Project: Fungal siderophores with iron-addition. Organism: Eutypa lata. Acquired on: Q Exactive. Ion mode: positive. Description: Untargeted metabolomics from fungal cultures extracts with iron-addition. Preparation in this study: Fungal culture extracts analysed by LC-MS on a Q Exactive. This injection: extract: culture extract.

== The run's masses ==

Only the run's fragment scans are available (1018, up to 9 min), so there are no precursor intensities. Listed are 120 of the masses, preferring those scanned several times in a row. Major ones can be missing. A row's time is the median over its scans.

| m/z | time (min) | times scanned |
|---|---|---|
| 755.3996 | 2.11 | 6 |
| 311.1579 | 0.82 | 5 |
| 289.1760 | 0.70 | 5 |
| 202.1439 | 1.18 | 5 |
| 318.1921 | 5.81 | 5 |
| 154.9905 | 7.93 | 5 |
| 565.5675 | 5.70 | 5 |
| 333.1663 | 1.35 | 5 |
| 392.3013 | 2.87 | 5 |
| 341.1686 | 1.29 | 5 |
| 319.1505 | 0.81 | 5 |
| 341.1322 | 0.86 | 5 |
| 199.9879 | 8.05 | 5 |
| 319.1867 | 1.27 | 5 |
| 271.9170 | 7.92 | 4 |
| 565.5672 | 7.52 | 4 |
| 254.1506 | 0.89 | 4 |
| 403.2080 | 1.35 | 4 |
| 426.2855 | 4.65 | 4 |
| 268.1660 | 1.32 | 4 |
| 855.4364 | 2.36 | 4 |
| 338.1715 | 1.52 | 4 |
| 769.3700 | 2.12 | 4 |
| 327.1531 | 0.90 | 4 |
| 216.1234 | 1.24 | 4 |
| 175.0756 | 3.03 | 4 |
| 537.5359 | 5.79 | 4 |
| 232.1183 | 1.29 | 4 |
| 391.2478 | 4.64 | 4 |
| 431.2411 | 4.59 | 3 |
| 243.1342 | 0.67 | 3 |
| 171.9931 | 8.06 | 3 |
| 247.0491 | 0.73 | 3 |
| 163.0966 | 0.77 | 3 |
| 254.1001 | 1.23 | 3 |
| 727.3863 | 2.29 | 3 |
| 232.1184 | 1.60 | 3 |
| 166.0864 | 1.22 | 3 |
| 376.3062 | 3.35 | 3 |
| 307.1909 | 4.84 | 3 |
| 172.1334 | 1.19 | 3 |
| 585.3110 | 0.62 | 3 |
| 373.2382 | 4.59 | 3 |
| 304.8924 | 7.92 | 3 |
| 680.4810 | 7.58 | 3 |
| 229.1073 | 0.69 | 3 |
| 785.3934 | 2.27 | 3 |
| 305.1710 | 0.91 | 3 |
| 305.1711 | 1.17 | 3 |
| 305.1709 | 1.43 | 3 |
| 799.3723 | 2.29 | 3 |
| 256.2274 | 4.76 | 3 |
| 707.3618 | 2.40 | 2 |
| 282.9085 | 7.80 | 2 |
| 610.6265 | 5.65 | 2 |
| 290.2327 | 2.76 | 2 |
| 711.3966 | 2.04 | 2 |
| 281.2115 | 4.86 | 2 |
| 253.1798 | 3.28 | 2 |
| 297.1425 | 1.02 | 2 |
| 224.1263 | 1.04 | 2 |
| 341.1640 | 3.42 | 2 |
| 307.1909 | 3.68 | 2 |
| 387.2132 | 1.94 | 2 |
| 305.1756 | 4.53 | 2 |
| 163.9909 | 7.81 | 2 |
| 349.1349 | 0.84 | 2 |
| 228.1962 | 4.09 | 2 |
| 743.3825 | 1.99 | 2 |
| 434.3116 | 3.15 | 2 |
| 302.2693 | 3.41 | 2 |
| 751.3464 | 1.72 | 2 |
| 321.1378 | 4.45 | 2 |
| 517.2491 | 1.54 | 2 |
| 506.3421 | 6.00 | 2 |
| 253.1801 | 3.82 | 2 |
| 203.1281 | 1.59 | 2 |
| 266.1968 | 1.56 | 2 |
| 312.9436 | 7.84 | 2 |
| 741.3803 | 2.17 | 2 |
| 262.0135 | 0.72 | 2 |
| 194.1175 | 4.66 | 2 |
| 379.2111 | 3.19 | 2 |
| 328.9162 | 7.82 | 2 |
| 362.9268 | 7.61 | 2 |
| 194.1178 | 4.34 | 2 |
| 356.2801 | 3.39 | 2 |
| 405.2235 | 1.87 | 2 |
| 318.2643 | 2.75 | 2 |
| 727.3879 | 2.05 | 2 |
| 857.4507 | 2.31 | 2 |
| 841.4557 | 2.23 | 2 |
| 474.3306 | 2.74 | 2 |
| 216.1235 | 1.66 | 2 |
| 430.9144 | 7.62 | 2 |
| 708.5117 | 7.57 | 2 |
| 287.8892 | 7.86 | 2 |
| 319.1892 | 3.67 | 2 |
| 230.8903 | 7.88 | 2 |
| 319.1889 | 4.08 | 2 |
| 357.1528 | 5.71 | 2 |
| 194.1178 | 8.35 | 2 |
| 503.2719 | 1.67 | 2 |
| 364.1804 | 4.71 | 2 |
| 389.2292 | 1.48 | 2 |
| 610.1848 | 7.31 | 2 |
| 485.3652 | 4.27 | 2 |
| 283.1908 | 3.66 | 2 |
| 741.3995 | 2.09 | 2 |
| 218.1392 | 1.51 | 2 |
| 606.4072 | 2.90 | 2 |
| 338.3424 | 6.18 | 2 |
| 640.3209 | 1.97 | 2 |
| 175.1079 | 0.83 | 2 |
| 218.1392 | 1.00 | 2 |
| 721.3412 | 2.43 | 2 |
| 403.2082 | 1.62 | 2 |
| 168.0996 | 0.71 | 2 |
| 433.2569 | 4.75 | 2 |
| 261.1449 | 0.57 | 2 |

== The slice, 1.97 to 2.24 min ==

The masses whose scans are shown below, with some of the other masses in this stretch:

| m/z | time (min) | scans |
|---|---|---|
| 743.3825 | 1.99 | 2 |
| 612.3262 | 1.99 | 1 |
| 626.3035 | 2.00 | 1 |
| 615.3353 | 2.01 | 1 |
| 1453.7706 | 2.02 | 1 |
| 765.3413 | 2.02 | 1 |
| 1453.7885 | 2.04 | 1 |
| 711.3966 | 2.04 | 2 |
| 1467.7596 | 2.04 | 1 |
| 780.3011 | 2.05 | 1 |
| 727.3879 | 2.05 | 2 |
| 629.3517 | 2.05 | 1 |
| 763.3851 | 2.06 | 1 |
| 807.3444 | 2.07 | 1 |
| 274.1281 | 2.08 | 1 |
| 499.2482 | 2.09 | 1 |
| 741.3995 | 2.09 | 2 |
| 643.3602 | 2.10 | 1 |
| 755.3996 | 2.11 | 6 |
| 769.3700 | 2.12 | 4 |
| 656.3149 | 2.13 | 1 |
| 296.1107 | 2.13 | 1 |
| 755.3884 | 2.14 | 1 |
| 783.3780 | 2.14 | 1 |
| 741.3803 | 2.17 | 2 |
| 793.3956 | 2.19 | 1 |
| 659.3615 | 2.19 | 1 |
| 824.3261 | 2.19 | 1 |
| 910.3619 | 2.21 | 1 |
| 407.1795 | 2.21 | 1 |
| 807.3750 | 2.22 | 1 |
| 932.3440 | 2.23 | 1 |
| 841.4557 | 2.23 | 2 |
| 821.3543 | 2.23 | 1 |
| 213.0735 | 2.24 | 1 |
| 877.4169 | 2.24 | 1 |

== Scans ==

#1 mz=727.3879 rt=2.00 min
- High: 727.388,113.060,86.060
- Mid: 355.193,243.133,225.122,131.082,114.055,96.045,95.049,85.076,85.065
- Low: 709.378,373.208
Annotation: C33H54N6O12, seen as [M+H]+. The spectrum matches desferricoprogen B, CC(=CC(=O)N(O)CCCC(N)C(=O)OCCC(C)=CC(=O)N(O)CCCC1NC(=O)C(CCCN(O)C(=O)C=C(C)CCO)NC1=O)CCO (MSI level 2).
Assigned peaks:
- 727.388 = C33H55N6O12+ (precursor)
- 243.133 = C9H17N5O3+•
- 131.082 = C5H11N2O2+
- 114.055 = C5H8NO2+
- 113.060 = C6H9O2+
- 96.045 = C5H6NO+
- 95.049 = C6H7O+
- 86.060 = C4H8NO+
- 85.076 = C4H9N2+
- 85.065 = C5H9O+

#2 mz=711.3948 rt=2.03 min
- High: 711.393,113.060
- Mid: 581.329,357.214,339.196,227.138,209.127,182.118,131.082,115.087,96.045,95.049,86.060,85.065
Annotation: Formula C33H54N6O11 ([M+H]+), rings plus double bonds: 10. No structure assigned.
Assigned peaks:
- 711.393 = C33H55N6O11+ (precursor)
- 581.329 = C27H45N6O8+
- 357.214 = C16H29N4O5+
- 339.196 = C22H27O3+
- 227.138 = C9H17N5O2+•
- 182.118 = C10H16NO2+
- 131.082 = C5H11N2O2+
- 115.087 = C5H11N2O+
- 113.060 = C6H9O2+
- 96.045 = C5H6NO+
- 95.049 = C6H7O+
- 86.060 = C4H8NO+
- 85.065 = C5H9O+

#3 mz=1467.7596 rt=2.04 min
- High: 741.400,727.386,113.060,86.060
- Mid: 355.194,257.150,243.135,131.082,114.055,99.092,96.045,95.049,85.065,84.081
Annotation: Small ions: 131.082 C5H11N2O2+, 114.055 C5H8NO2+, 113.060 C6H9O2+, 99.092 C5H11N2+, 96.045 C5H6NO+, 95.049 C6H7O+, 86.060 C4H8NO+, 85.065 C5H9O+, 84.081 C5H10N+.

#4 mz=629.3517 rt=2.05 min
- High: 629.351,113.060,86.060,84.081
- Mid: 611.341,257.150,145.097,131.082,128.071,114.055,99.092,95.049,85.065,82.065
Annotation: Losses from the precursor: H2O to 611.341. Formula candidates: C37H46FN4O4+ 0.53; C28H49N6O10+ 0.46. Top candidate: [M+H]+ of C37H45FN4O4. If C37H46FN4O4+: fragments: 611.341 C37H44FN4O3+, 257.150 C12H21N2O4+, 145.097 C6H13N2O2+, 131.082 C5H11N2O2+, 128.071 C6H10NO2+, 114.055 C5H8NO2+, 113.060 C6H9O2+, 99.092 C5H11N2+, 95.049 C6H7O+, 86.060 C4H8NO+, 85.065 C5H9O+, 84.081 C5H10N+, 82.065 C5H8N+.

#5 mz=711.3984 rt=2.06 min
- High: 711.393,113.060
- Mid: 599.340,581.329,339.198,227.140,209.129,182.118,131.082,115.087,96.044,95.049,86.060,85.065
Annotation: Small ions: 131.082 C5H11N2O2+, 115.087 C5H11N2O+, 113.060 C6H9O2+, 96.044 C5H6NO+, 95.049 C6H7O+, 86.060 C4H8NO+, 85.065 C5H9O+.

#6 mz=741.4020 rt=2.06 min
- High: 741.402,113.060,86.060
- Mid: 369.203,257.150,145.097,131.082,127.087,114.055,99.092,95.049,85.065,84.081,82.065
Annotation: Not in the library, but it fragments like desferricoprogen B (CC(=CC(=O)N(O)CCCC(N)C(=O)OCCC(C)=CC(=O)N(O)CCCC1NC(=O)C(CCCN(O)C(=O)C=C(C)CCO)NC1=O)CCO) offset by +14.0157 = +CH2. (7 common, 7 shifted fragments) So [M+H]+ of C34H56N6O12. Reads as one more CH2 (methylated form or homolog). The scaffold is a hypothesis.
Assigned peaks:
- 741.402 = C34H57N6O12+ (precursor)
- 257.150 = C12H21N2O4+
- 145.097 = C6H13N2O2+
- 131.082 = C5H11N2O2+
- 114.055 = C5H8NO2+
- 113.060 = C6H9O2+
- 99.092 = C5H11N2+
- 95.049 = C6H7O+
- 86.060 = C4H8NO+
- 85.065 = C5H9O+
- 84.081 = C5H10N+
- 82.065 = C5H8N+

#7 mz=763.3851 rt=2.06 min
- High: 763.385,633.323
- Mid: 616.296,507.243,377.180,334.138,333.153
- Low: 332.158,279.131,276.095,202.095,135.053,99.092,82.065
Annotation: Likely formula C34H56N6O12 ([M+Na]+, ion C34H56N6NaO12+). Another ion of the same compound would help confirm this. Estimated probability 0.91.
Assigned peaks:
- 763.385 = C34H56N6NaO12+ (precursor)
- 616.296 = C28H43N5NaO9+
- 334.138 = C14H21N3NaO5+
- 332.158 = C15H23N3NaO4+
- 276.095 = C11H15N3NaO4+
- 202.095 = C9H13N3NaO+
- 135.053 = C5H8N2NaO+
- 99.092 = C5H11N2+
- 82.065 = C5H8N+

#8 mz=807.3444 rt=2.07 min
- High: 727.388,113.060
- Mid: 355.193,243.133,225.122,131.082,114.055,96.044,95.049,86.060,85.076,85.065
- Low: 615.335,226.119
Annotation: Likely formula C33H54N6O15S ([M+H]+, ion C33H55N6O15S+). Estimated probability 0.86. Class: Carboxylic acids and derivatives.
Assigned peaks:
- 727.388 = C33H55N6O12+ loss of SO3
- 243.133 = C9H17N5O3+•
- 131.082 = C5H11N2O2+
- 114.055 = C5H8NO2+
- 113.060 = C6H9O2+
- 96.044 = C5H6NO+
- 95.049 = C6H7O+
- 86.060 = C4H8NO+
- 85.076 = C4H9N2+
- 85.065 = C5H9O+

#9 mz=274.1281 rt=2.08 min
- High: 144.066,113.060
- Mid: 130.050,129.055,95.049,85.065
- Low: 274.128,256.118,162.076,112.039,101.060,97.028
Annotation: The ion is C12H20NO6+. Estimated probability 0.97.
Assigned peaks:
- 274.128 = C12H20NO6+ (precursor)
- 144.066 = C6H10NO3+
- 130.050 = C5H8NO3+
- 129.055 = C6H9O3+
- 113.060 = C6H9O2+
- 95.049 = C6H7O+
- 85.065 = C5H9O+

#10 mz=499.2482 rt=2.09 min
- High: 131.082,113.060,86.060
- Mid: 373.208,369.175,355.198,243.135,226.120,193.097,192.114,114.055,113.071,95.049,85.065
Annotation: Small ions: 131.082 C5H11N2O2+, 114.055 C5H8NO2+, 113.071 C5H9N2O+, 113.060 C6H9O2+, 95.049 C6H7O+, 86.060 C4H8NO+, 85.065 C5H9O+.

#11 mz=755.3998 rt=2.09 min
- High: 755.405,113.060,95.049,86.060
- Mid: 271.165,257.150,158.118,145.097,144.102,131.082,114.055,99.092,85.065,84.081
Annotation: Small ions: 158.118 C8H16NO2+, 145.097 C6H13N2O2+, 144.102 C7H14NO2+, 131.082 C5H11N2O2+, 114.055 C5H8NO2+, 113.060 C6H9O2+, 99.092 C5H11N2+, 95.049 C6H7O+, 86.060 C4H8NO+, 85.065 C5H9O+, 84.081 C5H10N+. Commonly read as 84.081 (lysine or pipecolate immonium), though other structures fit.

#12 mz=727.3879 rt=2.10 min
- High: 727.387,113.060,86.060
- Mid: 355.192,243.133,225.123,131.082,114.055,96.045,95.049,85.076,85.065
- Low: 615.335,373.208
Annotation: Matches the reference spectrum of desferricoprogen B. Formula C33H54N6O12, ion [M+H]+, structure CC(=CC(=O)N(O)CCCC(N)C(=O)OCCC(C)=CC(=O)N(O)CCCC1NC(=O)C(CCCN(O)C(=O)C=C(C)CCO)NC1=O)CCO. Class: Organic acids and derivatives / Carboxylic acids and derivatives.
Assigned peaks:
- 727.387 = C33H55N6O12+ (precursor)
- 355.192 = C23H23N4+
- 243.133 = C9H17N5O3+•
- 225.123 = C11H17N2O3+
- 131.082 = C5H11N2O2+
- 114.055 = C5H8NO2+
- 113.060 = C6H9O2+
- 96.045 = C5H6NO+
- 95.049 = C6H7O+
- 86.060 = C4H8NO+
- 85.076 = C4H9N2+
- 85.065 = C5H9O+

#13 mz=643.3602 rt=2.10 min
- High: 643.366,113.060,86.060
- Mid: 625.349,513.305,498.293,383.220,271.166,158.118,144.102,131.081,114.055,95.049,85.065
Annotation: Losses from the precursor: H2O to 625.349. Formula candidates: C35H51N2O9+ 0.67. Top candidate: [M+H]+ of C35H50N2O9. If C35H51N2O9+: peaks explained: 625.349 C35H49N2O8+, 513.305 C27H45O9+, 271.166 C13H23N2O4+, 158.118 C8H16NO2+, 144.102 C7H14NO2+, 131.081 C5H11N2O2+, 114.055 C5H8NO2+, 113.060 C6H9O2+, 95.049 C6H7O+, 86.060 C4H8NO+, 85.065 C5H9O+.

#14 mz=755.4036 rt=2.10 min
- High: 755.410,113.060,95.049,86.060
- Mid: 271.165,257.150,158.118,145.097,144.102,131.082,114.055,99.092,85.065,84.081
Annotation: Small ions: 158.118 C8H16NO2+, 145.097 C6H13N2O2+, 144.102 C7H14NO2+, 131.082 C5H11N2O2+, 114.055 C5H8NO2+, 113.060 C6H9O2+, 99.092 C5H11N2+, 95.049 C6H7O+, 86.060 C4H8NO+, 85.065 C5H9O+, 84.081 C5H10N+. Commonly read as 84.081 (lysine or pipecolate immonium), though other structures fit.

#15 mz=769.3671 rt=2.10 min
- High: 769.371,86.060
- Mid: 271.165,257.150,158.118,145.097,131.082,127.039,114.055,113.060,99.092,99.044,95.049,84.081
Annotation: Small ions: 158.118 C8H16NO2+, 145.097 C6H13N2O2+, 131.082 C5H11N2O2+, 127.039 C6H7O3+, 114.055 C5H8NO2+, 113.060 C6H9O2+, 99.092 C5H11N2+, 99.044 C5H7O2+, 95.049 C6H7O+, 86.060 C4H8NO+, 84.081 C5H10N+. Commonly read as 84.081 (lysine or pipecolate immonium), though other structures fit.

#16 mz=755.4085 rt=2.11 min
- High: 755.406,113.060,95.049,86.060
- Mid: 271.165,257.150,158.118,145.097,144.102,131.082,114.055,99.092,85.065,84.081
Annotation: Small ions: 158.118 C8H16NO2+, 145.097 C6H13N2O2+, 144.102 C7H14NO2+, 131.082 C5H11N2O2+, 114.055 C5H8NO2+, 113.060 C6H9O2+, 99.092 C5H11N2+, 95.049 C6H7O+, 86.060 C4H8NO+, 85.065 C5H9O+, 84.081 C5H10N+. Commonly read as 84.081 (lysine or pipecolate immonium), though other structures fit. Formula candidates: C36H59N4O13+ 0.15.

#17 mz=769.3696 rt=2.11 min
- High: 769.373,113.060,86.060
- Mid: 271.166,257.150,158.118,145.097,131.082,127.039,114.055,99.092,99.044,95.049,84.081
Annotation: Small ions: 158.118 C8H16NO2+, 145.097 C6H13N2O2+, 131.082 C5H11N2O2+, 127.039 C6H7O3+, 114.055 C5H8NO2+, 113.060 C6H9O2+, 99.092 C5H11N2+, 99.044 C5H7O2+, 95.049 C6H7O+, 86.060 C4H8NO+, 84.081 C5H10N+. Commonly read as 84.081 (lysine or pipecolate immonium), though other structures fit.

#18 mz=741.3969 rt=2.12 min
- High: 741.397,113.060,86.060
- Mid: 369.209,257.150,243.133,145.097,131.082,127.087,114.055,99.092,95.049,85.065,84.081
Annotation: Small ions: 145.097 C6H13N2O2+, 131.082 C5H11N2O2+, 127.087 C6H11N2O+, 114.055 C5H8NO2+, 113.060 C6H9O2+, 99.092 C5H11N2+, 95.049 C6H7O+, 86.060 C4H8NO+, 85.065 C5H9O+, 84.081 C5H10N+. Formula candidates: C40H57N2O11+ 0.24.

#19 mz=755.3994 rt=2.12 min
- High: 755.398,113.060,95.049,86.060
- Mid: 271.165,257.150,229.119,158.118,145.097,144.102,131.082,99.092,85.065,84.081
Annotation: Small ions: 158.118 C8H16NO2+, 145.097 C6H13N2O2+, 144.102 C7H14NO2+, 131.082 C5H11N2O2+, 113.060 C6H9O2+, 99.092 C5H11N2+, 95.049 C6H7O+, 86.060 C4H8NO+, 85.065 C5H9O+, 84.081 C5H10N+. Commonly read as 84.081 (lysine or pipecolate immonium), though other structures fit.

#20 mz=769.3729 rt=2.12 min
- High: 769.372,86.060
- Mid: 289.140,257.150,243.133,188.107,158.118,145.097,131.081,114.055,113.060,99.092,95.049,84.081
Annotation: Small ions: 158.118 C8H16NO2+, 145.097 C6H13N2O2+, 131.081 C5H11N2O2+, 114.055 C5H8NO2+, 113.060 C6H9O2+, 99.092 C5H11N2+, 95.049 C6H7O+, 86.060 C4H8NO+, 84.081 C5H10N+. Commonly read as 84.081 (lysine or pipecolate immonium), though other structures fit.

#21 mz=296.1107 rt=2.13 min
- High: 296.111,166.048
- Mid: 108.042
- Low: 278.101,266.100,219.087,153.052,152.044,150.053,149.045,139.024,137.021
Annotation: The ion is C12H19NNaO6+. Another ion of the same compound would help confirm this. Estimated probability 0.95.
Assigned peaks:
- 296.111 = C12H19NNaO6+ (precursor)
- 266.100 = C11H17NNaO5+ loss of CH2O
- 166.048 = C6H9NNaO3+
- 139.024 = C3H7O6+
- 137.021 = C5H6NaO3+
- 108.042 = C4H7NNaO+

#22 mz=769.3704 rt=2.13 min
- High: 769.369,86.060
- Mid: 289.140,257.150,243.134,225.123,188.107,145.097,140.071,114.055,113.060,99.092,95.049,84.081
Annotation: Small ions: 145.097 C6H13N2O2+, 140.071 C7H10NO2+, 114.055 C5H8NO2+, 113.060 C6H9O2+, 99.092 C5H11N2+, 95.049 C6H7O+, 86.060 C4H8NO+, 84.081 C5H10N+. Commonly read as 84.081 (lysine or pipecolate immonium), though other structures fit.

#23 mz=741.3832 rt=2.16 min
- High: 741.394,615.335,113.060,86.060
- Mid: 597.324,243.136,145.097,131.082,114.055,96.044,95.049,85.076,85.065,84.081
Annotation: Small ions: 145.097 C6H13N2O2+, 131.082 C5H11N2O2+, 114.055 C5H8NO2+, 113.060 C6H9O2+, 96.044 C5H6NO+, 95.049 C6H7O+, 86.060 C4H8NO+, 85.076 C4H9N2+, 85.065 C5H9O+, 84.081 C5H10N+. Formula candidates: C37H53N6O10+ 0.10.

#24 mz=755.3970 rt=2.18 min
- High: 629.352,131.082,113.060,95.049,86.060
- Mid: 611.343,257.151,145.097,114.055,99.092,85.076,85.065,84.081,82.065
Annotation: Small ions: 145.097 C6H13N2O2+, 131.082 C5H11N2O2+, 114.055 C5H8NO2+, 113.060 C6H9O2+, 99.092 C5H11N2+, 95.049 C6H7O+, 86.060 C4H8NO+, 85.076 C4H9N2+, 85.065 C5H9O+, 84.081 C5H10N+, 82.065 C5H8N+. Commonly read as 84.081 (lysine or pipecolate immonium), though other structures fit. Formula candidates: C37H59N2O14+ 0.17.

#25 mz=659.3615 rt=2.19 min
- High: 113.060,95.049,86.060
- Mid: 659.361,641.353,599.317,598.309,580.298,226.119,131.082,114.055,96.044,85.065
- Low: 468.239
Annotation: Formula candidates: C29H51N6O11+ 0.74. Top candidate: [M+H]+ of C29H50N6O11. If C29H51N6O11+: peaks explained: 641.353 C29H49N6O10+, 598.309 C27H44N5O10+, 580.298 C27H42N5O9+, 226.119 C10H16N3O3+, 131.082 C5H11N2O2+, 114.055 C5H8NO2+, 113.060 C6H9O2+, 96.044 C5H6NO+, 95.049 C6H7O+, 86.060 C4H8NO+, 85.065 C5H9O+.

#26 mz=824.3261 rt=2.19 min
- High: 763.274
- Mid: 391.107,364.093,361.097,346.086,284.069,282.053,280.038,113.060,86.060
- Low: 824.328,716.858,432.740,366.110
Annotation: Small ions: 113.060 C6H9O2+, 86.060 C4H8NO+.

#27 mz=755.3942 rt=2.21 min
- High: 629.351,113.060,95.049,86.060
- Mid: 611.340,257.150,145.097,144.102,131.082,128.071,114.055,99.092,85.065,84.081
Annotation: Small ions: 145.097 C6H13N2O2+, 144.102 C7H14NO2+, 131.082 C5H11N2O2+, 128.071 C6H10NO2+, 114.055 C5H8NO2+, 113.060 C6H9O2+, 99.092 C5H11N2+, 95.049 C6H7O+, 86.060 C4H8NO+, 85.065 C5H9O+, 84.081 C5H10N+. Commonly read as 84.081 (lysine or pipecolate immonium), though other structures fit.

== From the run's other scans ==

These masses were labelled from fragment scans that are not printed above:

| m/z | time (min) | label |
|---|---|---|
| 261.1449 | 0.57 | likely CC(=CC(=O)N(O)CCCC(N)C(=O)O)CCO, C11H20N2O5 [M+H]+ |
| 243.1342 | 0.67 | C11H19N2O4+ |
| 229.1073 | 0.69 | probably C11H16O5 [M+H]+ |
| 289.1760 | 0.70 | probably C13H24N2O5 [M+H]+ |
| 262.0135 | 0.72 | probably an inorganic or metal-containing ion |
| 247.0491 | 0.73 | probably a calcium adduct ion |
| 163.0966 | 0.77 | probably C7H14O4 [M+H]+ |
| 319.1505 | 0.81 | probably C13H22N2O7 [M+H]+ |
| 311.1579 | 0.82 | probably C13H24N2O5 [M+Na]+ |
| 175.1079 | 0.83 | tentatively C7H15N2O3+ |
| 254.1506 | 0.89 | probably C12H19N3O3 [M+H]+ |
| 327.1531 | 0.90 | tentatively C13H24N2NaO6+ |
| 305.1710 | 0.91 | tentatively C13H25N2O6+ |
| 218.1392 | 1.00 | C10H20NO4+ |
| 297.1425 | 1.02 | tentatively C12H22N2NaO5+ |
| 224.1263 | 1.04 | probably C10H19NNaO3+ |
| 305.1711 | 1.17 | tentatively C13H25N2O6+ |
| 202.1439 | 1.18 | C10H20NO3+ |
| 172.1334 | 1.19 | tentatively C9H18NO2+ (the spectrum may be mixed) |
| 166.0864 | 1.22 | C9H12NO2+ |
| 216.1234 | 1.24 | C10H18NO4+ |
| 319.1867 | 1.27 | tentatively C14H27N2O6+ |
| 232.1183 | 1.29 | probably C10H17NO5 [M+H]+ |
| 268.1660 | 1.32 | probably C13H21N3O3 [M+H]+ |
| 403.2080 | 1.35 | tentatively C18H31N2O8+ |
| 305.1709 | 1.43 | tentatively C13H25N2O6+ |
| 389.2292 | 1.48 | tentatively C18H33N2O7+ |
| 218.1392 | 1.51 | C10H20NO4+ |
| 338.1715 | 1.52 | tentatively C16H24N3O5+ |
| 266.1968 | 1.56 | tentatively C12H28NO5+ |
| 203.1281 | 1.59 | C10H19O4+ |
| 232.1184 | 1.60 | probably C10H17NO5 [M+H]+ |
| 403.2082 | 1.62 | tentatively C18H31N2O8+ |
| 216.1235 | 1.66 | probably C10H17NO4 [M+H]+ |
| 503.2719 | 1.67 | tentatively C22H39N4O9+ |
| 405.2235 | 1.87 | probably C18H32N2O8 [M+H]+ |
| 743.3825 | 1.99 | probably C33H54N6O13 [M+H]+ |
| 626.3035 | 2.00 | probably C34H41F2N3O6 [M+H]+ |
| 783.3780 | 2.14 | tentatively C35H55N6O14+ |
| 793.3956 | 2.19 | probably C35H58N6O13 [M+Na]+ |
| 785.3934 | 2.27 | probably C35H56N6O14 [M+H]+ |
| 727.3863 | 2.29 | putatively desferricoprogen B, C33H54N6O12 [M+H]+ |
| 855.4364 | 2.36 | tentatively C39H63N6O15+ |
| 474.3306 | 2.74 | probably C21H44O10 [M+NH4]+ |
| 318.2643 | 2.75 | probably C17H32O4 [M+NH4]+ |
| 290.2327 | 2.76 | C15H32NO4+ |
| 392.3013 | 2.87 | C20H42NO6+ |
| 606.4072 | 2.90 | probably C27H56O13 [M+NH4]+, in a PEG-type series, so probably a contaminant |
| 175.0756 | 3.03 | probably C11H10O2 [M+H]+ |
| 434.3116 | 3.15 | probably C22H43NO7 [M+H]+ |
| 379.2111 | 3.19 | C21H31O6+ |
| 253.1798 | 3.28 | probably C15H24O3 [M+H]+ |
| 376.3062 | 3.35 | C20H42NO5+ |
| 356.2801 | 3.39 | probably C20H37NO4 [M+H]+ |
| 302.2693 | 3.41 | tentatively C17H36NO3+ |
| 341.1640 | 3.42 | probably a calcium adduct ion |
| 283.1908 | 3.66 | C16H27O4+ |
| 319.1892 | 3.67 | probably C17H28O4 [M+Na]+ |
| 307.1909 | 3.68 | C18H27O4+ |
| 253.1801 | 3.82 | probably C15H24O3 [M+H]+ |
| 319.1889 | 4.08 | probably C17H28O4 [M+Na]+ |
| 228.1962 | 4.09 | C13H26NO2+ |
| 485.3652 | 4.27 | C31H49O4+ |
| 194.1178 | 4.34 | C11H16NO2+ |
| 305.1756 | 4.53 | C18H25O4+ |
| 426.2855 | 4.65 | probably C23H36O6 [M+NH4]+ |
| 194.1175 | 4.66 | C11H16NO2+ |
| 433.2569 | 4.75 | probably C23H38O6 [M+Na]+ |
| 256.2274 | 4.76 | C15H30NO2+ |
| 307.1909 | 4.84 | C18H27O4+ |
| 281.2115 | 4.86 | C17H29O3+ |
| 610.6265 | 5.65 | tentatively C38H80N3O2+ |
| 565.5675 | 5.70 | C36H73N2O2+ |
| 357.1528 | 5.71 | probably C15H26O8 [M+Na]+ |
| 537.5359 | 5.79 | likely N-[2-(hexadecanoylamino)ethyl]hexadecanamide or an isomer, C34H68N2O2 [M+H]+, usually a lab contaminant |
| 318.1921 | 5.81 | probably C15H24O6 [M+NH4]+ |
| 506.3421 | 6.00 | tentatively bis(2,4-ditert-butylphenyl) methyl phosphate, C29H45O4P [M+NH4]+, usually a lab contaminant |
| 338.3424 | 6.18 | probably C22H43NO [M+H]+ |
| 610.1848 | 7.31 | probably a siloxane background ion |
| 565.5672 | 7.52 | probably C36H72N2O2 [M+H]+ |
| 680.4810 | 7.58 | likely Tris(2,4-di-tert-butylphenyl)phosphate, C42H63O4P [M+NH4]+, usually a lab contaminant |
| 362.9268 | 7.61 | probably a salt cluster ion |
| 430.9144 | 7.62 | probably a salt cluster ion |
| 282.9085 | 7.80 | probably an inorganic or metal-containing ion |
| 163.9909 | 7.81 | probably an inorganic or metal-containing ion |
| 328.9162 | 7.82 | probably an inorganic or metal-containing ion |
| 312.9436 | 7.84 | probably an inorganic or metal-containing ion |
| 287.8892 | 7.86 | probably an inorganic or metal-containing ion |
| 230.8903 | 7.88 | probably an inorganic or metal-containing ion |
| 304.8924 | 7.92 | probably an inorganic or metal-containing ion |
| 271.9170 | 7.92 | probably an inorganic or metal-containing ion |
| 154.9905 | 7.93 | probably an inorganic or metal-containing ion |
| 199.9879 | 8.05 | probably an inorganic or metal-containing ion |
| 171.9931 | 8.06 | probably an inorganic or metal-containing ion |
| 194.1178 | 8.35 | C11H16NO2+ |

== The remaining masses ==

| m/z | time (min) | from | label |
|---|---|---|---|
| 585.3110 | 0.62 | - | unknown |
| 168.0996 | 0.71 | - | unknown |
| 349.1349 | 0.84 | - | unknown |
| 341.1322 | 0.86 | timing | probably [M+Na]+ of the molecule that gives 319.1505 (C13H22N2O7) |
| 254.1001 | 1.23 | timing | probably [M+Na]+ of the molecule that gives 232.1183 (C10H17NO5) |
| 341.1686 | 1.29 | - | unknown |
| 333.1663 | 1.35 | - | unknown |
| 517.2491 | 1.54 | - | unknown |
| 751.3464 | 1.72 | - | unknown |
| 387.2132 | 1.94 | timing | probably [M+H-H2O]+ of the molecule that gives 405.2235 (C18H32N2O8) |
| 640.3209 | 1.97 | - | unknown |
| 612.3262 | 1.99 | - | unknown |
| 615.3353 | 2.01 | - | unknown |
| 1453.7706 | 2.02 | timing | probably [2M+H]+ of the molecule that gives 727.3879 (putatively desferricoprogen B) |
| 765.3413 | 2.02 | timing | probably [M+K]+ of the molecule that gives 727.3879 (putatively desferricoprogen B) |
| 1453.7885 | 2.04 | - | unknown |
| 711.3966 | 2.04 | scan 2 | probably C33H54N6O11 [M+H]+ |
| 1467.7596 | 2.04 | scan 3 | unknown |
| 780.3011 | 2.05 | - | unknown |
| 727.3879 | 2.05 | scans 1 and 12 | putatively desferricoprogen B, C33H54N6O12 [M+H]+ |
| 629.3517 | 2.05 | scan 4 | unknown |
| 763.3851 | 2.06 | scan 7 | probably C34H56N6O12 [M+Na]+ |
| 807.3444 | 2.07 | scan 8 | probably C33H54N6O15S [M+H]+ |
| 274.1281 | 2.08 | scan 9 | C12H20NO6+ |
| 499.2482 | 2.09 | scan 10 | unknown |
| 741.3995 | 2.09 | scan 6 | probably C34H56N6O12 [M+H]+ |
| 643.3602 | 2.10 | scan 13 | unknown |
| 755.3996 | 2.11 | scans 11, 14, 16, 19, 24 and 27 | unknown |
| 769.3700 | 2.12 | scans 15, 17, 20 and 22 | unknown |
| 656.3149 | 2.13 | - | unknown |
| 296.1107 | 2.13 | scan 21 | probably C12H19NNaO6+ |
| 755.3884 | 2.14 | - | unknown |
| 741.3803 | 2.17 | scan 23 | unknown |
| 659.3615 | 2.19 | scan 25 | unknown |
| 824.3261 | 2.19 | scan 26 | unknown |
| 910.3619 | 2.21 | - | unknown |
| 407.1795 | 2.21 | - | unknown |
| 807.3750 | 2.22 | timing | probably [M+Na]+ of the molecule that gives 785.3934 (C35H56N6O14) |
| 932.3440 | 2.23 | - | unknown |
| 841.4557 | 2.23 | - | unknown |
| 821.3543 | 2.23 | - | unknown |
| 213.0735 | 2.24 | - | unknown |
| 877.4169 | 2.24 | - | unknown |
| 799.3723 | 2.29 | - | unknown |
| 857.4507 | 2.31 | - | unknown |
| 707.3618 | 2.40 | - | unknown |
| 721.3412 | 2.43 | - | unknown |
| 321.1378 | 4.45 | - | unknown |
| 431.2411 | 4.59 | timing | probably [M+Na]+ of the molecule that gives 426.2855 (C23H36O6) |
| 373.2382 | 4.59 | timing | probably [M+H-2H2O]+ of the molecule that gives 426.2855 (C23H36O6) |
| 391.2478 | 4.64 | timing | probably [M+H-H2O]+ of the molecule that gives 426.2855 (C23H36O6) |
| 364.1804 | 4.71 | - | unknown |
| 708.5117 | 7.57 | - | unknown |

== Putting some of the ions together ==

- At 0.81 min, 2 masses probably come from one molecule, C13H22N2O7: 319.1505 [M+H]+ and 341.1322 [M+Na]+.
- At 1.29 min, 2 masses probably come from one molecule, C10H17NO5: 232.1183 [M+H]+ and 254.1001 [M+Na]+.
- At 1.87 min, 2 masses probably come from one molecule, C18H32N2O8: 405.2235 [M+H]+ and 387.2132 [M+H-H2O]+.
- At 2.05 min, 3 masses probably come from one molecule, putatively desferricoprogen B (C33H54N6O12): 727.3879 [M+H]+, 765.3413 [M+K]+ and 1453.7706 [2M+H]+.
- At 2.27 min, 2 masses probably come from one molecule, C35H56N6O14: 785.3934 [M+H]+ and 807.3750 [M+Na]+.
- At 4.65 min, 4 masses probably come from one molecule, C23H36O6: 426.2855 [M+NH4]+, 431.2411 [M+Na]+, 391.2478 [M+H-H2O]+ and 373.2382 [M+H-2H2O]+.